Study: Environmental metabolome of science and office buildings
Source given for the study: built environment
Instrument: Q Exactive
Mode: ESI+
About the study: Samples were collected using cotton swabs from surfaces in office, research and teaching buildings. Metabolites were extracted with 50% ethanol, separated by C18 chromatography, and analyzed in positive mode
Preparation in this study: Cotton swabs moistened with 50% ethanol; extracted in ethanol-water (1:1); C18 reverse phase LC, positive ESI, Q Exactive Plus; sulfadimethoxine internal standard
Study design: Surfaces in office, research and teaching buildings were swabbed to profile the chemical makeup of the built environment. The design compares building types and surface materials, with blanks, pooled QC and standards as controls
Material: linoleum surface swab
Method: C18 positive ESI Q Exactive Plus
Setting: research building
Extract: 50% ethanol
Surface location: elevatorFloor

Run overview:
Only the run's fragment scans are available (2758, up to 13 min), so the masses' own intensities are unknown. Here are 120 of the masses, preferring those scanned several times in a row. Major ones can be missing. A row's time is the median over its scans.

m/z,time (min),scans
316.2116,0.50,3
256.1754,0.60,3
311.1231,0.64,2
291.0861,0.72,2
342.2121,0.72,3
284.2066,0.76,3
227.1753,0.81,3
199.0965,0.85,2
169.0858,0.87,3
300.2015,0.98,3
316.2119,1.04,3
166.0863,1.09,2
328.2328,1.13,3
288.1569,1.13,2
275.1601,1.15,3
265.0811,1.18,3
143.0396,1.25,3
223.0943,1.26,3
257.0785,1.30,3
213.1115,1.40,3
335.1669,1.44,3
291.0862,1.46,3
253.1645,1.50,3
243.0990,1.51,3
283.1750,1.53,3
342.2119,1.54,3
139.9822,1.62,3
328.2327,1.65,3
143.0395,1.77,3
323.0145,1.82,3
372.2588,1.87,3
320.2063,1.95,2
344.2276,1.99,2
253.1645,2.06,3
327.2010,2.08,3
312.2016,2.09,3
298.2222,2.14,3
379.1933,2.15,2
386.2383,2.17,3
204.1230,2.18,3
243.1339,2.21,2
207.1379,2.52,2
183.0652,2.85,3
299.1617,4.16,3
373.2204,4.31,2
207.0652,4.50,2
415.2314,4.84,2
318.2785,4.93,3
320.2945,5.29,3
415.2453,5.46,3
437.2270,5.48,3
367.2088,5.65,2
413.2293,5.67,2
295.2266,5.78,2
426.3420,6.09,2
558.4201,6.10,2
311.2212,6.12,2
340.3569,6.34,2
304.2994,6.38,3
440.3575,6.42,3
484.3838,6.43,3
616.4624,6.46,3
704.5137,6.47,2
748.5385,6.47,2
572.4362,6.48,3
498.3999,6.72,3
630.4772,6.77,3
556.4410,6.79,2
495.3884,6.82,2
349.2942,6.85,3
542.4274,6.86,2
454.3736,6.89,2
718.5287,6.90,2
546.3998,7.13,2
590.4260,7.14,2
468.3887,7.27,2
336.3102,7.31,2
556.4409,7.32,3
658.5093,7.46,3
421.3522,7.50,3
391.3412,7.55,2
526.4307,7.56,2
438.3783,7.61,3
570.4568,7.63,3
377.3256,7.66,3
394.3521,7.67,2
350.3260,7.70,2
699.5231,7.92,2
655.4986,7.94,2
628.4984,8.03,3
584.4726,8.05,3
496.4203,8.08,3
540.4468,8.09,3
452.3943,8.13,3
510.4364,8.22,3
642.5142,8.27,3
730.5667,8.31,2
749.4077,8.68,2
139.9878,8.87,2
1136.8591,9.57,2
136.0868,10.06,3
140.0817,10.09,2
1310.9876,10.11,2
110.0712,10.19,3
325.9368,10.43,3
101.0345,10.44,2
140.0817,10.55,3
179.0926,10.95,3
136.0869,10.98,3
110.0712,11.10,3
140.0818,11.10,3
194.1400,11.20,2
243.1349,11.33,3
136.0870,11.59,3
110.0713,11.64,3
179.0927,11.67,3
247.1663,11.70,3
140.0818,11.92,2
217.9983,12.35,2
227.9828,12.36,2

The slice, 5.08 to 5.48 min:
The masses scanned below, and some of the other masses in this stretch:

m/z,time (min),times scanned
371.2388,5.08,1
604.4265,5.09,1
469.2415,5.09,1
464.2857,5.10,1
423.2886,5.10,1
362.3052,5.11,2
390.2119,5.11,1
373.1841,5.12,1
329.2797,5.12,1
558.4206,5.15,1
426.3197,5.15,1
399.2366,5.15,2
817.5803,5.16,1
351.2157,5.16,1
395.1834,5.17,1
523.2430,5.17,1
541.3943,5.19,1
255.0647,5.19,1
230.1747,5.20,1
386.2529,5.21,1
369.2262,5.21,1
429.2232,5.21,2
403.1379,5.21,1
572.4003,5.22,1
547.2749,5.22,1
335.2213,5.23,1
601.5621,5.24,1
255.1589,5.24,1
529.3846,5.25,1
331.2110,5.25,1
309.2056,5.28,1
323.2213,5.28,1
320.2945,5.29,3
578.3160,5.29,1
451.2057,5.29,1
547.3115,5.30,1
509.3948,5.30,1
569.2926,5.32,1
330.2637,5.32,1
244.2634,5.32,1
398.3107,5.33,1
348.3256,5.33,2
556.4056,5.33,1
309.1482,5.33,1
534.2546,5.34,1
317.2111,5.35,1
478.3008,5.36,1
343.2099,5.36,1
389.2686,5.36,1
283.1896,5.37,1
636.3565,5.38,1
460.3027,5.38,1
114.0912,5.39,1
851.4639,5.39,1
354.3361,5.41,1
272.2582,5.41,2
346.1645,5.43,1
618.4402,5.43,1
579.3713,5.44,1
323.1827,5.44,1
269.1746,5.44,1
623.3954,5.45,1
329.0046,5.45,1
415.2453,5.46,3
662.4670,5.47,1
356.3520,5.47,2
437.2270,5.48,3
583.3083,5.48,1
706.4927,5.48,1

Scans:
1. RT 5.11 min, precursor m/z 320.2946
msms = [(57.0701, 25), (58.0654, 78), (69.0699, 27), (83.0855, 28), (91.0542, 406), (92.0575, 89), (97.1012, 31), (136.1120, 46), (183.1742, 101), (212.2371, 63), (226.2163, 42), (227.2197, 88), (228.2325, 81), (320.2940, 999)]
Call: The ion is C21H38NO+. Confidence 1.00. Likely class: Benzene and substituted derivatives.
Assigned peaks: m/z 57.0701 C4H9+; m/z 58.0654 C3H8N+; m/z 69.0699 C5H9+; m/z 83.0855 C6H11+; m/z 91.0542 C7H7+; m/z 97.1012 C7H13+; m/z 136.1120 C9H14N+; m/z 183.1742 C12H23O+; m/z 212.2371 C14H30N+; m/z 226.2163 C14H28NO+ loss of C7H10; m/z 228.2325 C14H30NO+ loss of C7H8; m/z 320.2940 C21H38NO+ (precursor)

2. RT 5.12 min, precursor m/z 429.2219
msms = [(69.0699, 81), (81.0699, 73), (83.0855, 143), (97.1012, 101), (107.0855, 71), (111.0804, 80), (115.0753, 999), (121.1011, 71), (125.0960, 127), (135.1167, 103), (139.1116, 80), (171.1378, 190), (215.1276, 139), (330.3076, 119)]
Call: By mass alone: 171.1378 C10H19O2+, 139.1116 C9H15O+, 135.1167 C10H15+, 125.0960 C8H13O+, 121.1011 C9H13+, 115.0753 C6H11O2+, 111.0804 C7H11O+, 107.0855 C8H11+, 97.1012 C7H13+, 83.0855 C6H11+, 81.0699 C6H9+, 69.0699 C5H9+. Ranked ion formulas (unconfirmed): C20H33N2O8+ 0.11. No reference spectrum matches.

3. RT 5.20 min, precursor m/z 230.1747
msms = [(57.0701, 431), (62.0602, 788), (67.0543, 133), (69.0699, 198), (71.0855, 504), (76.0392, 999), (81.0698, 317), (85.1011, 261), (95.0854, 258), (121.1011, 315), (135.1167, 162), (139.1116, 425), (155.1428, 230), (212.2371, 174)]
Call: Tentatively Gly-C10:0, CCCCCCCCCC(=O)NCC(=O)O or a related isomer (C12H23NO3, [M+H]+). Confidence 0.56. Likely class: Carboxylic acids and derivatives.
Ranked candidates for C12H23NO3 [M+H]+: Gly-C10:0, CCCCCCCCCC(=O)NCC(=O)O: 0.41; not listed: 0.59
Assigned peaks: m/z 57.0701 C4H9+; m/z 62.0602 C2H8NO+; m/z 67.0543 C5H7+; m/z 69.0699 C5H9+; m/z 71.0855 C5H11+; m/z 76.0392 C2H6NO2+; m/z 81.0698 C6H9+; m/z 85.1011 C6H13+; m/z 95.0854 C7H11+; m/z 121.1011 C9H13+; m/z 135.1167 C10H15+; m/z 139.1116 C9H15O+ loss of C3H9NO2; m/z 155.1428 C10H19O+ loss of C2H5NO2

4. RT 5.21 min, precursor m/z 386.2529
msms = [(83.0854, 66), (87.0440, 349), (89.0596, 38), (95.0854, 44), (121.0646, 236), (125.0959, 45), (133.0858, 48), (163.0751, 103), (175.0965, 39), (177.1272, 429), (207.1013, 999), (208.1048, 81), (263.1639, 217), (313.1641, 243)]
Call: C20H36NO6+; most likely C20H32O6 as [M+NH4]+. No structure assigned. Confidence 0.93.
Ranked candidates for C20H32O6 [M+NH4]+: Cc1cc(CCC(=O)OCCOCCOCCO)cc(C(C)(C)C)c1O: 0.49; not listed: 0.51
Assigned peaks: m/z 83.0854 C6H11+; m/z 87.0440 C4H7O2+; m/z 95.0854 C7H11+; m/z 121.0646 C8H9O+; m/z 125.0959 C8H13O+; m/z 163.0751 C10H11O2+; m/z 177.1272 C12H17O+; m/z 207.1013 C12H15O3+; m/z 313.1641 C16H25O6+ loss of C4H11N

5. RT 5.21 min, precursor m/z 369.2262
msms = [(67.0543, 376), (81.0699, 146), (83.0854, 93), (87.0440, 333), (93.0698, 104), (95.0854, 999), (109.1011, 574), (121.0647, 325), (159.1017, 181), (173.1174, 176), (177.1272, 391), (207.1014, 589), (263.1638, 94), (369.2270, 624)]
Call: Elutes with scan 4, and the two masses fit one molecule, C20H32O6, as [M+NH4]+ there and [M+H]+ here. [M+H]+ of C20H32O6; best candidate, uncertain: Cc1cc(CCC(=O)OCCOCCOCCO)cc(C(C)(C)C)c1O. A better scan would help confirm this. Confidence 0.51.
Ranked candidates for C20H32O6 [M+H]+: Cc1cc(CCC(=O)OCCOCCOCCO)cc(C(C)(C)C)c1O: 0.51; not listed: 0.49
Assigned peaks: m/z 67.0543 C5H7+; m/z 81.0699 C6H9+; m/z 83.0854 C6H11+; m/z 87.0440 C4H7O2+; m/z 93.0698 C7H9+; m/z 95.0854 C7H11+; m/z 109.1011 C8H13+; m/z 121.0647 C8H9O+; m/z 159.1017 C8H15O3+; m/z 173.1174 C9H17O3+; m/z 177.1272 C12H17O+; m/z 207.1014 C12H15O3+; m/z 263.1638 C16H23O3+; m/z 369.2270 C20H33O6+ (precursor)

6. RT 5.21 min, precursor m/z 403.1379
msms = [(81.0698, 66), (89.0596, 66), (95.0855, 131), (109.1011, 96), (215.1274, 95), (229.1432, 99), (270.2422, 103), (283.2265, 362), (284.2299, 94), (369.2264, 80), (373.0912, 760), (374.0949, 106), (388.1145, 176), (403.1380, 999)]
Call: C21H23O8+; most likely C21H22O8 as [M+H]+. No structure assigned. Confidence 0.90. Likely class: Flavonoids.
Ranked candidates for C21H22O8 [M+H]+: COc1ccc(OC)c(-c2cc(=O)c3c(OC)c(OC)c(OC)c(OC)c3o2)c1: 0.07; Hexamethylquercetagetin, COc1ccc(-c2oc3cc(OC)c(OC)c(OC)c3c(=O)c2OC)cc1OC: 0.06; Nobiletin, COc1ccc(-c2cc(=O)c3c(OC)c(OC)c(OC)c(OC)c3o2)cc1OC: 0.05; not listed: 0.82
Assigned peaks: m/z 81.0698 C6H9+; m/z 89.0596 C4H9O2+; m/z 95.0855 C7H11+; m/z 109.1011 C8H13+; m/z 373.0912 C19H17O8+ loss of C2H6; m/z 388.1145 C20H20O8+•; m/z 403.1380 C21H23O8+ (precursor)

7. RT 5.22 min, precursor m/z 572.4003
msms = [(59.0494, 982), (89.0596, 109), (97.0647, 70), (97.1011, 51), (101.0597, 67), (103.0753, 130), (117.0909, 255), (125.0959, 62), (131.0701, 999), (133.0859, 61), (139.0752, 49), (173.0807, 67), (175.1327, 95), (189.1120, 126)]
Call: C27H58NO11+; most likely C27H54O11 as [M+NH4]+. No structure assigned. Confidence 0.93.
Ranked candidates for C27H54O11 [M+NH4]+: CC(O)COC(C)COC(C)COC(C)COC(C)COC(C)COC(C)COC(C)COC(C)C(=O)O (in silico): 0.10; CC(O)COC(C)COC(C)COC(C)C(=O)OC(C)COC(C)COC(C)COC(C)COC(C)CO: 0.08; CC(O)COC(C)COC(C)COC(C)COC(C)COC(C)COC(C)COC(C)COCCC(=O)O: 0.07; not listed: 0.75
Assigned peaks: m/z 59.0494 C3H7O+; m/z 89.0596 C4H9O2+; m/z 97.0647 C6H9O+; m/z 97.1011 C7H13+; m/z 101.0597 C5H9O2+; m/z 103.0753 C5H11O2+; m/z 117.0909 C6H13O2+; m/z 125.0959 C8H13O+; m/z 131.0701 C6H11O3+; m/z 139.0752 C8H11O2+; m/z 173.0807 C8H13O4+; m/z 175.1327 C9H19O3+; m/z 189.1120 C9H17O4+

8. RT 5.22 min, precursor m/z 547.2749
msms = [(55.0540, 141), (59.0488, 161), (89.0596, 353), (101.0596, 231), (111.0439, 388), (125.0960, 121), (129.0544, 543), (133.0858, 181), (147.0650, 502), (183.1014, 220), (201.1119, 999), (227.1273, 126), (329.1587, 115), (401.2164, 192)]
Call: C26H43O12+; most likely C26H42O12 as [M+H]+. No structure assigned. Confidence 0.80. Likely class: Carboxylic acids and derivatives. A better scan would help confirm this.
Ranked candidates for C26H42O12 [M+H]+: O=C(O)CCCCC(=O)OCCCCOC(=O)CCCCC(=O)OCCCCOC(=O)CCCCC(=O)O (in silico): 0.12; not listed: 0.88
Assigned peaks: m/z 55.0540 C4H7+; m/z 59.0488 C3H7O+; m/z 89.0596 C4H9O2+; m/z 101.0596 C5H9O2+; m/z 111.0439 C6H7O2+; m/z 125.0960 C8H13O+; m/z 129.0544 C6H9O3+; m/z 147.0650 C6H11O4+; m/z 183.1014 C10H15O3+; m/z 201.1119 C10H17O4+; m/z 227.1273 C12H19O4+; m/z 329.1587 C16H25O7+; m/z 401.2164 C20H33O8+

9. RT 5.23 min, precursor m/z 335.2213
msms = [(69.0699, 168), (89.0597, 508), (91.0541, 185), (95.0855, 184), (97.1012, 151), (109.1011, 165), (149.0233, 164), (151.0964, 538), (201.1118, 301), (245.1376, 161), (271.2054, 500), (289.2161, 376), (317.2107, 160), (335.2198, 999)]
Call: The ion is C20H31O4+. Confidence 1.00.
Assigned peaks: m/z 69.0699 C5H9+; m/z 91.0541 C7H7+; m/z 95.0855 C7H11+; m/z 97.1012 C7H13+; m/z 109.1011 C8H13+; m/z 149.0233 C8H5O3+; m/z 151.0964 C6H15O4+; m/z 201.1118 C10H17O4+; m/z 271.2054 C19H27O+ loss of CH2O2 + H2O; m/z 289.2161 C19H29O2+ loss of CH2O2; m/z 317.2107 C20H29O3+ loss of H2O; m/z 335.2198 C20H31O4+ (precursor)

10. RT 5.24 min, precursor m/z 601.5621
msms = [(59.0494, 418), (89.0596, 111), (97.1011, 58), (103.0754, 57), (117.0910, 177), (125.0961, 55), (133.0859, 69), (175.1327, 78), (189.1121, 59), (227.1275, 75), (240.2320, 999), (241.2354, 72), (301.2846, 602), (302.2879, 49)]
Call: Ion formula probably C34H73N4O4+. A better scan would help confirm this. Confidence 0.77.
Assigned peaks: m/z 59.0494 C3H7O+; m/z 97.1011 C7H13+; m/z 103.0754 C5H11O2+; m/z 117.0910 C6H13O2+; m/z 125.0961 C8H13O+; m/z 175.1327 C9H19O3+; m/z 189.1121 C9H17O4+; m/z 227.1275 C12H19O4+; m/z 240.2320 C15H30NO+; m/z 301.2846 C17H37N2O2+

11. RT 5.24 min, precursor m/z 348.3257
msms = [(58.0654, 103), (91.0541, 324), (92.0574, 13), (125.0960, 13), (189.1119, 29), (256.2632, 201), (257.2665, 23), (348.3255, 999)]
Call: The ion is C23H42NO+. Confidence 1.00. Likely class: Benzene and substituted derivatives.
Assigned peaks: m/z 58.0654 C3H8N+; m/z 91.0541 C7H7+; m/z 125.0960 C8H13O+; m/z 256.2632 C16H34NO+ loss of C7H8; m/z 348.3255 C23H42NO+ (precursor)

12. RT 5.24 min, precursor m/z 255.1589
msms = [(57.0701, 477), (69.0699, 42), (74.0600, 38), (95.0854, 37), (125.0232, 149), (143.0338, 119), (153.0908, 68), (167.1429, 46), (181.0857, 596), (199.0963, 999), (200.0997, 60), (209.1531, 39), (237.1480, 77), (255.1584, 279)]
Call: The ion is C14H23O4+. Confidence 1.00.
Assigned peaks: m/z 57.0701 C4H9+; m/z 69.0699 C5H9+; m/z 125.0232 C6H5O3+; m/z 143.0338 C6H7O4+; m/z 153.0908 C9H13O2+; m/z 167.1429 C11H19O+ loss of C3H4O3; m/z 181.0857 C10H13O3+ loss of C4H10O; m/z 199.0963 C10H15O4+ loss of C4H8; m/z 237.1480 C14H21O3+ loss of H2O; m/z 255.1584 C14H23O4+ (precursor)

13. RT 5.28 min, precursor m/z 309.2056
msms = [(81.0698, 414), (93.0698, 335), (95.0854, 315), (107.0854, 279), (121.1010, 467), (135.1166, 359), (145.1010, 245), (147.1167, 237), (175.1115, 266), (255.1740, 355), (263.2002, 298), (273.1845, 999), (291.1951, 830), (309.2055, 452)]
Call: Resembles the [M+H-H2O]+ spectrum of FA 18:2;O3 (m/z 311.2217); the precursor differs by -H2. (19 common, 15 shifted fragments) Ion formula C18H29O4+. The scaffold is a hypothesis.
Assigned peaks: m/z 81.0698 C6H9+; m/z 93.0698 C7H9+; m/z 95.0854 C7H11+; m/z 107.0854 C8H11+; m/z 121.1010 C9H13+; m/z 135.1166 C10H15+; m/z 145.1010 C11H13+; m/z 147.1167 C11H15+; m/z 175.1115 C12H15O+; m/z 255.1740 C18H23O+ loss of 3 H2O; m/z 273.1845 C18H25O2+ loss of 2 H2O; m/z 291.1951 C18H27O3+ loss of H2O; m/z 309.2055 C18H29O4+ (precursor)

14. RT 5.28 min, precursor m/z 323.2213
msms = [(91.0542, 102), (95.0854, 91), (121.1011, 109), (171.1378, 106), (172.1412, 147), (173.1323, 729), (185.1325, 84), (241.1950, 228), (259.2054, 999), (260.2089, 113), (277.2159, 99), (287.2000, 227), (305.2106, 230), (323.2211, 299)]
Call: The ion is C19H31O4+. Confidence 0.99.
Assigned peaks: m/z 91.0542 C7H7+; m/z 95.0854 C7H11+; m/z 121.1011 C9H13+; m/z 171.1378 C10H19O2+; m/z 173.1323 C13H17+; m/z 241.1950 C18H25+; m/z 259.2054 C18H27O+ loss of CH2O2 + H2O; m/z 277.2159 C18H29O2+ loss of CH2O2; m/z 287.2000 C19H27O2+ loss of 2 H2O; m/z 305.2106 C19H29O3+ loss of H2O; m/z 323.2211 C19H31O4+ (precursor)

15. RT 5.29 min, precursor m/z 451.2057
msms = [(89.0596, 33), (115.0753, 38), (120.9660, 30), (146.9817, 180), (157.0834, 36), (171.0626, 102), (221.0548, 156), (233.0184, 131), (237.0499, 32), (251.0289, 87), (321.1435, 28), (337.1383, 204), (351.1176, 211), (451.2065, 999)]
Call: C18H37NaO9P+; most likely C18H37O9P as [M+Na]+. No structure assigned. Confidence 0.93.
Ranked candidates for C18H37O9P [M+Na]+: 4-[2-[bis(2-butoxyethoxy)phosphoryloxy]ethoxy]butanoic acid, CCCCOCCOP(=O)(OCCOCCCC)OCCOCCCC(=O)O: 0.16; not listed: 0.84
Assigned peaks: m/z 89.0596 C4H9O2+; m/z 115.0753 C6H11O2+; m/z 146.9817 C2H5NaO4P+; m/z 157.0834 C6H14NaO3+; m/z 171.0626 C6H12NaO4+; m/z 221.0548 C6H15NaO5P+; m/z 233.0184 C6H11NaO6P+; m/z 237.0499 C6H15NaO6P+; m/z 251.0289 C6H13NaO7P+; m/z 321.1435 C12H27NaO6P+; m/z 337.1383 C12H27NaO7P+; m/z 351.1176 C12H25NaO8P+; m/z 451.2065 C18H37NaO9P+ (precursor)

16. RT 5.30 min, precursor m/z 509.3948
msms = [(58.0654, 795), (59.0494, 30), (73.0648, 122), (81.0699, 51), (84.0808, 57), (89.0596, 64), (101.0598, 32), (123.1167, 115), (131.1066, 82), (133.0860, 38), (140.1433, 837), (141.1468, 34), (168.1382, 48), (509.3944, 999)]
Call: Ranked ion formulas (unconfirmed): C29H53N2O5+ 0.80. Assuming C29H53N2O5+: fragment formulas: 168.1382 C10H18NO+, 140.1433 C9H18N+, 131.1066 C7H15O2+, 123.1167 C9H15+, 84.0808 C5H10N+, 81.0699 C6H9+, 73.0648 C4H9O+, 58.0654 C3H8N+. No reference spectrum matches.

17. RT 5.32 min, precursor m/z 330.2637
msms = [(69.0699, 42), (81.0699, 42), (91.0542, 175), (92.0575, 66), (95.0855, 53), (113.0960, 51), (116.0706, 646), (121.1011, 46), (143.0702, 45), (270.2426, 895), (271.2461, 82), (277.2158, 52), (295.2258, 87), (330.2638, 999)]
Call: C18H36NO4+; most likely C18H35NO4 as [M+H]+. No structure assigned. Confidence 0.74.
Ranked candidates for C18H35NO4 [M+H]+: CCCCCCCCCCCCNC(C(=O)O)C(C)OC(C)=O: 0.22; 3-[2-carboxyethyl(dodecyl)amino]propanoic acid, CCCCCCCCCCCCN(CCC(=O)O)CCC(=O)O: 0.09; not listed: 0.69
Assigned peaks: m/z 69.0699 C5H9+; m/z 81.0699 C6H9+; m/z 91.0542 C7H7+; m/z 95.0855 C7H11+; m/z 113.0960 C7H13O+; m/z 116.0706 C5H10NO2+; m/z 121.1011 C9H13+; m/z 143.0702 C7H11O3+; m/z 270.2426 C16H32NO2+ loss of C2H4O2; m/z 277.2158 C18H29O2+ loss of 2 H2O + NH3; m/z 295.2258 C18H31O3+ loss of H2O + NH3; m/z 330.2638 C18H36NO4+ (precursor)

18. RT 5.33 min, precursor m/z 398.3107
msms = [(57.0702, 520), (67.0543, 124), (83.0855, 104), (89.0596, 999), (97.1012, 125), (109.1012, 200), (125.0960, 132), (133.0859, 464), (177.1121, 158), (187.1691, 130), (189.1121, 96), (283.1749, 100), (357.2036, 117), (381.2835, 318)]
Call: C19H44NO7+; most likely C19H40O7 as [M+NH4]+. No structure assigned. Confidence 1.00. Likely class: Organooxygen compounds.
Ranked candidates for C19H40O7 [M+NH4]+: CCCCCCCOCCOCCOCCOCCOCCOCCO: 0.26; not listed: 0.74
Assigned peaks: m/z 57.0702 C4H9+; m/z 67.0543 C5H7+; m/z 83.0855 C6H11+; m/z 89.0596 C4H9O2+; m/z 97.1012 C7H13+; m/z 109.1012 C8H13+; m/z 125.0960 C8H13O+; m/z 177.1121 C8H17O4+; m/z 187.1691 C11H23O2+; m/z 189.1121 C9H17O4+; m/z 283.1749 C12H27O7+; m/z 381.2835 C19H41O7+ loss of NH3

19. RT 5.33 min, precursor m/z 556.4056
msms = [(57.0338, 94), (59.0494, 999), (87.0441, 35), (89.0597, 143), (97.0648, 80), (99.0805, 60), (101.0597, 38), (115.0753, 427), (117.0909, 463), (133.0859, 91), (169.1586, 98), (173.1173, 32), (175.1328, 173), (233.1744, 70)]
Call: C27H58NO10+; most likely C27H54O10 as [M+NH4]+. No structure assigned. Confidence 0.92. Likely class: Organooxygen compounds.
Ranked candidates for C27H54O10 [M+NH4]+: CC(O)COC(C)COC(C)COC(C)COC(C)COC(C)COC(C)COC(C)COCC1CO1 (in silico): 0.11; CC(CO)OCC(C)OCC(C)OCC(C)OCC(C)OCC(C)OCC(C)OCC(C)OCC1CO1 (in silico): 0.03; not listed: 0.86
Assigned peaks: m/z 57.0338 C3H5O+; m/z 59.0494 C3H7O+; m/z 89.0597 C4H9O2+; m/z 97.0648 C6H9O+; m/z 99.0805 C6H11O+; m/z 115.0753 C6H11O2+; m/z 117.0909 C6H13O2+; m/z 169.1586 C11H21O+; m/z 175.1328 C9H19O3+; m/z 233.1744 C12H25O4+

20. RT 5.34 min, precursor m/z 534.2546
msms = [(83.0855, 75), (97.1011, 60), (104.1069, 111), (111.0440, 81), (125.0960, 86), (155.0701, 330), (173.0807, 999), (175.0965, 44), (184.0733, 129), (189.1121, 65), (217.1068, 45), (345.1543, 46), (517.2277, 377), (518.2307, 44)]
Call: The ion is C24H40NO12+. Confidence 0.93.
Assigned peaks: m/z 83.0855 C6H11+; m/z 97.1011 C7H13+; m/z 111.0440 C6H7O2+; m/z 125.0960 C8H13O+; m/z 155.0701 C8H11O3+; m/z 173.0807 C8H13O4+; m/z 175.0965 C8H15O4+; m/z 189.1121 C9H17O4+; m/z 217.1068 C10H17O5+; m/z 345.1543 C16H25O8+; m/z 517.2277 C24H37O12+ loss of NH3

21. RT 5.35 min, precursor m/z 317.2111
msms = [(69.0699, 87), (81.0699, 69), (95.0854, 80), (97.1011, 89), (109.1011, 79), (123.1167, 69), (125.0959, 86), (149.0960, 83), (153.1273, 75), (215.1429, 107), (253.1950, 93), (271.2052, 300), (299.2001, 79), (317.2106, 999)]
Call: The ion is C20H29O3+. Confidence 1.00.
Assigned peaks: m/z 69.0699 C5H9+; m/z 81.0699 C6H9+; m/z 95.0854 C7H11+; m/z 97.1011 C7H13+; m/z 109.1011 C8H13+; m/z 123.1167 C9H15+; m/z 125.0959 C8H13O+; m/z 149.0960 C10H13O+; m/z 153.1273 C10H17O+; m/z 215.1429 C15H19O+; m/z 253.1950 C19H25+ loss of CH2O2 + H2O; m/z 271.2052 C19H27O+ loss of CH2O2; m/z 299.2001 C20H27O2+ loss of H2O; m/z 317.2106 C20H29O3+ (precursor)

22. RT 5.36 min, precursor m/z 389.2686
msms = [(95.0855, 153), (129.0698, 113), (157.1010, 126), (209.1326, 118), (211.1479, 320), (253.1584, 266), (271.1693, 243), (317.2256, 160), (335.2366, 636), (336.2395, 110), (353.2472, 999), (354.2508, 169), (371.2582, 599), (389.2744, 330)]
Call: The ion is C24H37O4+. Confidence 1.00. Likely class: Steroids and steroid derivatives.
Assigned peaks: m/z 95.0855 C7H11+; m/z 129.0698 C10H9+; m/z 157.1010 C12H13+; m/z 209.1326 C16H17+; m/z 211.1479 C16H19+; m/z 271.1693 C18H23O2+; m/z 317.2256 C24H29+; m/z 335.2366 C24H31O+ loss of 3 H2O; m/z 353.2472 C24H33O2+ loss of 2 H2O; m/z 371.2582 C24H35O3+ loss of H2O

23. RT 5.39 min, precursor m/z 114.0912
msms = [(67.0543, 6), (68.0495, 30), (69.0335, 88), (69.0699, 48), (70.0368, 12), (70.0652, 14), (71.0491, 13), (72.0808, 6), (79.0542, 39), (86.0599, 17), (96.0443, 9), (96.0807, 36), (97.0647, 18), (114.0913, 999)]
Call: The ion is C6H12NO+. Confidence 1.00.
Assigned peaks: m/z 67.0543 C5H7+ loss of CH5NO; m/z 68.0495 C4H6N+ loss of C2H6O; m/z 69.0335 C4H5O+ loss of C2H7N; m/z 69.0699 C5H9+ loss of CH3NO; m/z 70.0652 C4H8N+ loss of C2H4O; m/z 71.0491 C4H7O+ loss of C2H5N; m/z 72.0808 C4H10N+ loss of C2H2O; m/z 79.0542 C6H7+ loss of H2O + NH3; m/z 86.0599 C4H8NO+ loss of C2H4; m/z 96.0807 C6H10N+ loss of H2O; m/z 97.0647 C6H9O+ loss of NH3; m/z 114.0913 C6H12NO+ (precursor)

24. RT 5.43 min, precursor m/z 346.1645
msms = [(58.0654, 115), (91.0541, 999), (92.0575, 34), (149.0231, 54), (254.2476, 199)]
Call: C19H24NO5+; most likely C19H20O5 as [M+NH4]+. No structure assigned. Confidence 0.88.
Assigned peaks: m/z 91.0541 C7H7+; m/z 149.0231 C8H5O3+

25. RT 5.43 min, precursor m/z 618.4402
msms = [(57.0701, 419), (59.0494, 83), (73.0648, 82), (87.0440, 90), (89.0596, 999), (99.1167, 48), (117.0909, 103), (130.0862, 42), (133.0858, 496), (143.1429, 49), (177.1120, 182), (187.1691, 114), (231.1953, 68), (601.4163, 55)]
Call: [M+NH4]+ of C29H60O12; best candidate, uncertain: CCCCCCCOCCOCCOCCOCCOCCOCCOCCOCCOCCOCCOCCO. Confidence 0.64. Likely class: Organooxygen compounds.
Ranked candidates for C29H60O12 [M+NH4]+: CCCCCCCOCCOCCOCCOCCOCCOCCOCCOCCOCCOCCOCCO: 0.64; not listed: 0.36
Assigned peaks: m/z 57.0701 C4H9+; m/z 59.0494 C3H7O+; m/z 73.0648 C4H9O+; m/z 87.0440 C4H7O2+; m/z 89.0596 C4H9O2+; m/z 99.1167 C7H15+; m/z 117.0909 C6H13O2+; m/z 143.1429 C9H19O+; m/z 177.1120 C8H17O4+; m/z 187.1691 C11H23O2+; m/z 231.1953 C13H27O3+; m/z 601.4163 C29H61O12+ loss of NH3

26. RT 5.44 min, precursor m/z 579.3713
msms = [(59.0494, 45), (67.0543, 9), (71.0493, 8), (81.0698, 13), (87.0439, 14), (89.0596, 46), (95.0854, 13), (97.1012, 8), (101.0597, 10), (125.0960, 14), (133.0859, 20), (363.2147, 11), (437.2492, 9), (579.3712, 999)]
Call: By mass alone: 125.0960 C8H13O+, 101.0597 C5H9O2+, 97.1012 C7H13+, 95.0854 C7H11+, 89.0596 C4H9O2+, 87.0439 C4H7O2+, 81.0698 C6H9+, 71.0493 C4H7O+, 67.0543 C5H7+, 59.0494 C3H7O+. Ranked ion formulas (unconfirmed): C29H55O11+ 0.17. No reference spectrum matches.

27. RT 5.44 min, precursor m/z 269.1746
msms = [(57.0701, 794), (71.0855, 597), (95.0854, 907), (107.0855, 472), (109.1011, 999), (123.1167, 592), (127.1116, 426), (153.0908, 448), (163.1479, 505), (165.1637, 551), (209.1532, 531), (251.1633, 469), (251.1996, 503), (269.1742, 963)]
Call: The ion is C15H25O4+. Confidence 1.00.
Assigned peaks: m/z 57.0701 C4H9+; m/z 71.0855 C5H11+; m/z 95.0854 C7H11+; m/z 107.0855 C8H11+; m/z 109.1011 C8H13+; m/z 123.1167 C9H15+; m/z 127.1116 C8H15O+; m/z 153.0908 C9H13O2+; m/z 163.1479 C12H19+; m/z 165.1637 C12H21+; m/z 209.1532 C13H21O2+ loss of C2H4O2; m/z 251.1633 C15H23O3+ loss of H2O; m/z 269.1742 C15H25O4+ (precursor)

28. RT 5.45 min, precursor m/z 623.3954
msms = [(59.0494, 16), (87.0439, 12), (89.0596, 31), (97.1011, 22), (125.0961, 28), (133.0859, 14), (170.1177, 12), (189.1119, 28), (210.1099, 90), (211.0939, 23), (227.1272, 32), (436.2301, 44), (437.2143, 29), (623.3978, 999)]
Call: Comes out with scan 25, and together they fit one molecule, C29H60O12, as [M+NH4]+ there and [M+Na]+ here. [M+Na]+ of C29H60O12; best candidate, uncertain: CCCCCCCOCCOCCOCCOCCOCCOCCOCCOCCOCCOCCOCCO. Confidence 0.55. Likely class: Organooxygen compounds. This ion alone may not settle the call.
Assigned peaks: m/z 59.0494 C3H7O+; m/z 87.0439 C4H7O2+; m/z 89.0596 C4H9O2+; m/z 97.1011 C7H13+; m/z 125.0961 C8H13O+; m/z 189.1119 C9H17O4+; m/z 227.1272 C12H19O4+; m/z 623.3978 C29H60NaO12+ (precursor)

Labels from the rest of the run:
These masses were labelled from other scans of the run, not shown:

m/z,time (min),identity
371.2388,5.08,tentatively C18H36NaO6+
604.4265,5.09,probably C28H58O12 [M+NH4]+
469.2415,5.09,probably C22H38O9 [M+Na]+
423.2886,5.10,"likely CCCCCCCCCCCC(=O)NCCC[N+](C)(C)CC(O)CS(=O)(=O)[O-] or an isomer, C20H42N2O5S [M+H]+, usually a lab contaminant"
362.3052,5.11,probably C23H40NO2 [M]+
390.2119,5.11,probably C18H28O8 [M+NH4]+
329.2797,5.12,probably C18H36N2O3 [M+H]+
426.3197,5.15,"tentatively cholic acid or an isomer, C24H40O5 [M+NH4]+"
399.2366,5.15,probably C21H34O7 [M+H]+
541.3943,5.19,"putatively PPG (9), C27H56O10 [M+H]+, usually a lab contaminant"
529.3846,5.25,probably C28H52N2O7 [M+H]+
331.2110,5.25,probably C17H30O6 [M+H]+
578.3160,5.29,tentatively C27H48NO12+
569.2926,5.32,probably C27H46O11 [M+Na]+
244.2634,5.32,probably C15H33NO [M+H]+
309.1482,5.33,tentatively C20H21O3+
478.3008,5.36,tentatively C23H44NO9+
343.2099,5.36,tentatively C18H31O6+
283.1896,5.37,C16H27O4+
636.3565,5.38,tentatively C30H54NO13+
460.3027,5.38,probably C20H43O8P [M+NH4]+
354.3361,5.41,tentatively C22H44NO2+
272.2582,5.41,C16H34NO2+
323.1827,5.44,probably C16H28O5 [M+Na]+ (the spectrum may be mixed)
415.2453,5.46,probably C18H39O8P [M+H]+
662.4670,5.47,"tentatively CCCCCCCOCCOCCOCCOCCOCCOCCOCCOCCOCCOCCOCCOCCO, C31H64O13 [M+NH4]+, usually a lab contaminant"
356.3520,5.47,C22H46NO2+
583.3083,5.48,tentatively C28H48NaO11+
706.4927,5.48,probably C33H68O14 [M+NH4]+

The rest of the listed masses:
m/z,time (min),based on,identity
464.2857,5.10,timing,probably [M+NH4]+ of the molecule that gives 469.2415 (C22H38O9)
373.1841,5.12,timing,probably [M+H]+ of the molecule that gives 390.2119 (C18H28O8)
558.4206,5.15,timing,"probably [M+NH4]+ of the molecule that gives 541.3943 (putatively PPG (9)), usually a lab contaminant"
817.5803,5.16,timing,probably [2M+H]+ of the molecule that gives 426.3197 (tentatively cholic acid or an isomer)
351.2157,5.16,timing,"probably [M+H-H2O]+ of the molecule that gives 369.2262 (tentatively Cc1cc(CCC(=O)OCCOCCOCCO)cc(C(C)(C)C)c1O), usually a lab contaminant"
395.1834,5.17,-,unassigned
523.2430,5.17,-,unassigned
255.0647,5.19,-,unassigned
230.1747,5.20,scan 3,"tentatively Gly-C10:0 or an isomer, C12H23NO3 [M+H]+"
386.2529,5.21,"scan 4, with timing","probably [M+NH4]+ of the molecule that gives 369.2262 (tentatively Cc1cc(CCC(=O)OCCOCCOCCO)cc(C(C)(C)C)c1O), usually a lab contaminant"
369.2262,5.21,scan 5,"tentatively Cc1cc(CCC(=O)OCCOCCOCCO)cc(C(C)(C)C)c1O, C20H32O6 [M+H]+, usually a lab contaminant"
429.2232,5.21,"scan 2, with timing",probably [M+H]+ of the molecule that gives 451.2057 (C18H37O9P)
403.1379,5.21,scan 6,probably C21H22O8 [M+H]+
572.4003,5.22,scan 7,probably C27H54O11 [M+NH4]+
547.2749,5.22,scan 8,probably C26H42O12 [M+H]+
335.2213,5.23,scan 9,C20H31O4+
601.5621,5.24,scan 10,tentatively C34H73N4O4+
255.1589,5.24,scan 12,C14H23O4+
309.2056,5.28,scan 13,C18H29O4+
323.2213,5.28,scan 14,C19H31O4+
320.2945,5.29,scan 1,C21H38NO+
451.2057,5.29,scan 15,probably C18H37O9P [M+Na]+
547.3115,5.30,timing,probably [M+H]+ of the molecule that gives 569.2926 (C27H46O11)
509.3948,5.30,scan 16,unassigned
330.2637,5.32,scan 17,probably C18H35NO4 [M+H]+
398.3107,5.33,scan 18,probably C19H40O7 [M+NH4]+
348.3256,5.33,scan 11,C23H42NO+
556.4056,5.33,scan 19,probably C27H54O10 [M+NH4]+
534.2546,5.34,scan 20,C24H40NO12+
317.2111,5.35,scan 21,C20H29O3+
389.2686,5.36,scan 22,C24H37O4+
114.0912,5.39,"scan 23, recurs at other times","C6H12NO+ (perhaps background, or a peak's tail)"
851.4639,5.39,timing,probably [2M+Na]+ of the molecule that gives 415.2453 (C18H39O8P)
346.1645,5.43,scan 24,probably C19H20O5 [M+NH4]+
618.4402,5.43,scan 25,"tentatively CCCCCCCOCCOCCOCCOCCOCCOCCOCCOCCOCCOCCOCCO, C29H60O12 [M+NH4]+, usually a lab contaminant"
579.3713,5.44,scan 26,unassigned
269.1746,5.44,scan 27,C15H25O4+
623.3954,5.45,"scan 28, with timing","probably [M+Na]+ of the molecule that gives 618.4402 (tentatively CCCCCCCOCCOCCOCCOCCOCCOCCOCCOCCOCCOCCOCCO), usually a lab contaminant"
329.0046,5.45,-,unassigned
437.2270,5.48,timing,probably [M+Na]+ of the molecule that gives 415.2453 (C18H39O8P)

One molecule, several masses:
- At 5.09 min, 2 masses probably come from one molecule, C22H38O9: 469.2415 [M+Na]+ and 464.2857 [M+NH4]+.
- At 5.11 min, 2 masses probably come from one molecule, C18H28O8: 390.2119 [M+NH4]+ and 373.1841 [M+H]+.
- At 5.15 min, 2 masses probably come from one molecule, tentatively cholic acid or an isomer (C24H40O5): 426.3197 [M+NH4]+ and 817.5803 [2M+H]+.
- At 5.19 min, 2 masses probably come from one molecule, putatively PPG (9) (C27H56O10), usually a lab contaminant: 541.3943 [M+H]+ and 558.4206 [M+NH4]+.
- At 5.21 min, 3 masses probably come from one molecule, tentatively Cc1cc(CCC(=O)OCCOCCOCCO)cc(C(C)(C)C)c1O (C20H32O6), usually a lab contaminant: 369.2262 [M+H]+, 386.2529 [M+NH4]+ and 351.2157 [M+H-H2O]+.
- At 5.29 min, 2 masses probably come from one molecule, C18H37O9P: 451.2057 [M+Na]+ and 429.2232 [M+H]+.
- At 5.32 min, 2 masses probably come from one molecule, C27H46O11: 569.2926 [M+Na]+ and 547.3115 [M+H]+.
- At 5.43 min, 2 masses probably come from one molecule, tentatively CCCCCCCOCCOCCOCCOCCOCCOCCOCCOCCOCCOCCOCCO (C29H60O12), usually a lab contaminant: 618.4402 [M+NH4]+ and 623.3954 [M+Na]+.
- At 5.46 min, 3 masses probably come from one molecule, C18H39O8P: 415.2453 [M+H]+, 437.2270 [M+Na]+ and 851.4639 [2M+Na]+.